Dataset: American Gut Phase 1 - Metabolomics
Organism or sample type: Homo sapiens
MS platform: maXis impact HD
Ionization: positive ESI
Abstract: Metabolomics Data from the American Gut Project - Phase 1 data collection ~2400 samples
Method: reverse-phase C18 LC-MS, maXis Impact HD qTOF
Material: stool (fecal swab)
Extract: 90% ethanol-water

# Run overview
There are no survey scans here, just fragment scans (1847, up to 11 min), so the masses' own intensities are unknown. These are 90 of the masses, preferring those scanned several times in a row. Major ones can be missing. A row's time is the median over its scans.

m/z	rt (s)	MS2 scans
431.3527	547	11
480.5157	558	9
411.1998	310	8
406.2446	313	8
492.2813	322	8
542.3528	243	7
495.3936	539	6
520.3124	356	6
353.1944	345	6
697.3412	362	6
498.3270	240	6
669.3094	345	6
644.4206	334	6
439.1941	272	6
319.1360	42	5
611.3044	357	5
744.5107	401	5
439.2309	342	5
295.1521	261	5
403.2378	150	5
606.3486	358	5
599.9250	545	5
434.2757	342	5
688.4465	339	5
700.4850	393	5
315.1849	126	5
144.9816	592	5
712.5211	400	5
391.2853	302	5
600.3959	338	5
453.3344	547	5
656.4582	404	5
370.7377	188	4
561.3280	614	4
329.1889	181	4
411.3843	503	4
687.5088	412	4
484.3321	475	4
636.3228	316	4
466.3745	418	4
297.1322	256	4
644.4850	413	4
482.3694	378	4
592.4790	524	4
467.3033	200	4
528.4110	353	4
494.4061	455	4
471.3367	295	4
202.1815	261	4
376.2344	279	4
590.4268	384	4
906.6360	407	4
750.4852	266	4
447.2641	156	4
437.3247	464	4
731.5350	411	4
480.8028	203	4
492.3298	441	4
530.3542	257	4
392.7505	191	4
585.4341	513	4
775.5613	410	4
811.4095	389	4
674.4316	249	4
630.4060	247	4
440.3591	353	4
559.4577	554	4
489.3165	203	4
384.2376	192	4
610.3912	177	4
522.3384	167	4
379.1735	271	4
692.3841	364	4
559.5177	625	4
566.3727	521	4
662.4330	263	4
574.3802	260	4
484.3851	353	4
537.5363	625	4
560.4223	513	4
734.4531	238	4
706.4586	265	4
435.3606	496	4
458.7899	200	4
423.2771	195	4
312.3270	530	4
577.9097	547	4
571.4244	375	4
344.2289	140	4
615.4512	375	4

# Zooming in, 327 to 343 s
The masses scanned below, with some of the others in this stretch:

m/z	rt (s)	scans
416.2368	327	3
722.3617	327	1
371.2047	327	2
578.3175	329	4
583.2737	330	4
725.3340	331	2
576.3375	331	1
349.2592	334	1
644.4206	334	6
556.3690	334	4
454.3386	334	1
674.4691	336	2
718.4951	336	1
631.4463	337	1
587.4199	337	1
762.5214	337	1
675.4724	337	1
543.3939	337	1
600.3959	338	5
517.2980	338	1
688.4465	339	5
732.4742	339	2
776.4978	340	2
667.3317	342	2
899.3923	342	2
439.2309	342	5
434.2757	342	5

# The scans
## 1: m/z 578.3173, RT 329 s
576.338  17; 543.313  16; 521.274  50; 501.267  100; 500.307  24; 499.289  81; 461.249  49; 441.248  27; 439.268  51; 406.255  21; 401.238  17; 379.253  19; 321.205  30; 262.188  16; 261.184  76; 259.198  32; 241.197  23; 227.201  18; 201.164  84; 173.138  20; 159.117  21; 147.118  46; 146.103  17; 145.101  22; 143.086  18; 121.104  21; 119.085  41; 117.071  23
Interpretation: Best ion formula, uncertain: C27H48NO12+. A better scan would help confirm this.
Assigned peaks: 117.071 C9H9+; 119.085 C9H11+; 143.086 C11H11+; 145.101 C11H13+; 159.117 C12H15+; 201.164 C15H21+; 227.201 C14H27O2+; 261.184 C17H25O2+; 321.205 C19H29O4+; 401.238 C17H37O10+; 439.268 C24H39O7+; 441.248 C23H37O8+; 499.289 C26H43O9+; 501.267 C25H41O10+

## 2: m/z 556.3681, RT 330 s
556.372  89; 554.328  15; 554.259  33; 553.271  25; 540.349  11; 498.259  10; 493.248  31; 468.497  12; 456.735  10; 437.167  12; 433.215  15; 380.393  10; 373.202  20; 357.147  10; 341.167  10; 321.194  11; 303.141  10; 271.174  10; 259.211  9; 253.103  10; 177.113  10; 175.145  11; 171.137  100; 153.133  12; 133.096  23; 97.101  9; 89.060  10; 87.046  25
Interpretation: Low-mass fragments fit 97.101 C7H13+, 89.060 C4H9O2+. No confident formula. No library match.

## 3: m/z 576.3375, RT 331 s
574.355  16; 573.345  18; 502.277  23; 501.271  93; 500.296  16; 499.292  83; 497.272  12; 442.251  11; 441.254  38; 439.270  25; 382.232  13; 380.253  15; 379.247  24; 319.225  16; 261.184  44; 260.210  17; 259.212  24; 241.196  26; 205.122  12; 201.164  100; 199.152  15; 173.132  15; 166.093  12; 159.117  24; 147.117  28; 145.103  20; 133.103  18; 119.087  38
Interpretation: Best ion formula, uncertain: C28H50NO11+.

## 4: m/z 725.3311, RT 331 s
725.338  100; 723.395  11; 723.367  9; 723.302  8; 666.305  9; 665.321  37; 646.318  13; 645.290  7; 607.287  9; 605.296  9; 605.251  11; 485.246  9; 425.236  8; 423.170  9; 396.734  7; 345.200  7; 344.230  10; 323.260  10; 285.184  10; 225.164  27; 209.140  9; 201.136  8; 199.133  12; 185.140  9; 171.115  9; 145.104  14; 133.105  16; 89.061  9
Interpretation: Best ion formula, uncertain: C34H54NaO15+. A better scan would help confirm this.

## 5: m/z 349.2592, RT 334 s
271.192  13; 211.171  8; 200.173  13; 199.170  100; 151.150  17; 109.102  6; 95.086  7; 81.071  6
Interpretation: Best ion formula, uncertain: C18H37O6+. May be an in-source fragment.

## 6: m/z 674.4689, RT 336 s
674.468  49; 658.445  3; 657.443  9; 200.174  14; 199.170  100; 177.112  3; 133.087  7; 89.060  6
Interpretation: Best ion formula, uncertain: C32H68NO13+. The call may need more than this one scan.

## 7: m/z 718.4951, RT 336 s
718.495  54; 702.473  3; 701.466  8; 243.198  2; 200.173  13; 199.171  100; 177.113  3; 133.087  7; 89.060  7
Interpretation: Best ion formula, uncertain: C34H72NO14+. Another ion of the same compound would help confirm this.

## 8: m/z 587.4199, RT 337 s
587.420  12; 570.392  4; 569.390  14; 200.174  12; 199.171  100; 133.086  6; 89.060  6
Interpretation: Low-mass fragments fit 89.060 C4H9O2+. No confident formula. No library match.

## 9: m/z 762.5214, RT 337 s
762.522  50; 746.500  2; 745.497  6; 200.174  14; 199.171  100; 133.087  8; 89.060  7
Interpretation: Best ion formula, uncertain: C36H76NO15+. Another ion of the same compound would help confirm this.

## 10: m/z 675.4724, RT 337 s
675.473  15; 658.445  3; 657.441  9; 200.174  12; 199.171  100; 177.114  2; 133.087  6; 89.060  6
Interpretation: Best ion formula, uncertain: C32H68NO13+. What was isolated is the M+1 isotope of that ion.

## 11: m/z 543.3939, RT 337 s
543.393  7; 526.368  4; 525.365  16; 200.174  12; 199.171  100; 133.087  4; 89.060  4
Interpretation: Best ion formula, uncertain: C36H51N2O2+. Another ion of the same compound would help confirm this.

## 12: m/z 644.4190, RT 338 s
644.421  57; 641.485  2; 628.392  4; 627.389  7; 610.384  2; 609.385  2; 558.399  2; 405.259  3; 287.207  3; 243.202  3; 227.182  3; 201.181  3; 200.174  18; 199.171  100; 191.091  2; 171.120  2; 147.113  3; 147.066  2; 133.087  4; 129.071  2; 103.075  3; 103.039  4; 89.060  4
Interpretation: Best ion formula, uncertain: C30H62NO13+. A better scan would help confirm this.

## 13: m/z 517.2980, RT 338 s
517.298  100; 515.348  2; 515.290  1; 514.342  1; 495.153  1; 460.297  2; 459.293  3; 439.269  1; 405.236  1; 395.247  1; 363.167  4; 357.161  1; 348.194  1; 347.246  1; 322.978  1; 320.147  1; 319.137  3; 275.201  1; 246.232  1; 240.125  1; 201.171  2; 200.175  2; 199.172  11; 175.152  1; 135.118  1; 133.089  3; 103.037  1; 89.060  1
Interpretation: Low-mass fragments fit 89.060 C4H9O2+. No confident formula. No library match.

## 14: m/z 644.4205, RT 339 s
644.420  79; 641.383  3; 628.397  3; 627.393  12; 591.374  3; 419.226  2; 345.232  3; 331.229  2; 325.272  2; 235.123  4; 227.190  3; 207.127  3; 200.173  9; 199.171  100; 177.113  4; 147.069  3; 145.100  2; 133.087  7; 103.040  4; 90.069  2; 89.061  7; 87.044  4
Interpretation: Best ion formula, uncertain: C30H62NO13+. A better scan would help confirm this.

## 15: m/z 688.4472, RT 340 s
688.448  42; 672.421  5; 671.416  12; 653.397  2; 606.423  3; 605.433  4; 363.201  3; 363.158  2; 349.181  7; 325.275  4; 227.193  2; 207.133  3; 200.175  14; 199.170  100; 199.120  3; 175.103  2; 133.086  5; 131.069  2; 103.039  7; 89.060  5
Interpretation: Best ion formula, uncertain: C32H66NO14+. A better scan would help confirm this.

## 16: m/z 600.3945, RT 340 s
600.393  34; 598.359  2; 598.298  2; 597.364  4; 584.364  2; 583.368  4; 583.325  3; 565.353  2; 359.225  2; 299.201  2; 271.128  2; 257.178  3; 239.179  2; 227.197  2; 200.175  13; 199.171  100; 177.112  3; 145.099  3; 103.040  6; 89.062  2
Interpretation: Best ion formula, uncertain: C28H58NO12+. A better scan would help confirm this.

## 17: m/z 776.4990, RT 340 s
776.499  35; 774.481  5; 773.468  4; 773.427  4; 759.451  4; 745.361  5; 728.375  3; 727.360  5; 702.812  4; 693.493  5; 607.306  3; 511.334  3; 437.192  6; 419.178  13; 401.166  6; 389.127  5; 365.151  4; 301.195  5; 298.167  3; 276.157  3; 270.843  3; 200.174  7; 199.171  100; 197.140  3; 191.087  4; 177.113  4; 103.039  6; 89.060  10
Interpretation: Best ion formula, uncertain: C36H74NO16+.

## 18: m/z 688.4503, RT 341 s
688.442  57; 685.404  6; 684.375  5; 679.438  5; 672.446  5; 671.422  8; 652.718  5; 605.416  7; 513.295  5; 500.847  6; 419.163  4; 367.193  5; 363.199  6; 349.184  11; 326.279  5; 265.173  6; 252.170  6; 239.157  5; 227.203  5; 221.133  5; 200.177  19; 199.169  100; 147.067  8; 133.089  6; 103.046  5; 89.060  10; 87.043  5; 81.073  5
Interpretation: Best ion formula, uncertain: C32H66NO14+. A better scan would help confirm this.
Assigned peaks: 87.043 C4H7O2+; 89.060 C4H9O2+; 199.169 C12H23O2+; 221.133 C17H17+; 349.184 C16H29O8+; 363.199 C17H31O8+; 671.422 C32H63O14+; 688.442 precursor

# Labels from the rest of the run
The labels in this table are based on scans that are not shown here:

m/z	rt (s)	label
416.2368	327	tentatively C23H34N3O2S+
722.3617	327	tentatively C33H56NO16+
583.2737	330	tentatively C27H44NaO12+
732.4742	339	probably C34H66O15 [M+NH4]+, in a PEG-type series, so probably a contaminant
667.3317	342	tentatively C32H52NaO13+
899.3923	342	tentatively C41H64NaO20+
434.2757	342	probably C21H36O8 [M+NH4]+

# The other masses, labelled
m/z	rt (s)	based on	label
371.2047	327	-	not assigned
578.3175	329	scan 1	tentatively C27H48NO12+
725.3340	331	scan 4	tentatively C34H54NaO15+
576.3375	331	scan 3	tentatively C28H50NO11+
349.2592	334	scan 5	tentatively C18H37O6+
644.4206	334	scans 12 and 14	tentatively C30H62NO13+, in a PEG-type series, so probably a contaminant
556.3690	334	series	probably a PEG-type polymer or detergent, in a series with steps of C2H4O
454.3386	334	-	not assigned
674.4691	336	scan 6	tentatively C32H68NO13+
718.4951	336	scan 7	tentatively C34H72NO14+
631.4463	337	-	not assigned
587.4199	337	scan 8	not assigned
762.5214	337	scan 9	tentatively C36H76NO15+
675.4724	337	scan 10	perhaps an isotope peak of C32H68NO13+
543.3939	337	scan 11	tentatively C36H51N2O2+
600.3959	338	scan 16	tentatively C28H58NO12+, in a PEG-type series, so probably a contaminant
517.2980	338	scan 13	not assigned
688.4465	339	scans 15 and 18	tentatively C32H66NO14+, in a PEG-type series, so probably a contaminant
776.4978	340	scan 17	tentatively C36H74NO16+, in a PEG-type series, so probably a contaminant
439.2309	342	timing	probably [M+Na]+ of the molecule that gives 434.2757 (C21H36O8)

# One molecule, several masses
- At 342 s, 2 masses probably come from one molecule, C21H36O8: 434.2757 [M+NH4]+ and 439.2309 [M+Na]+.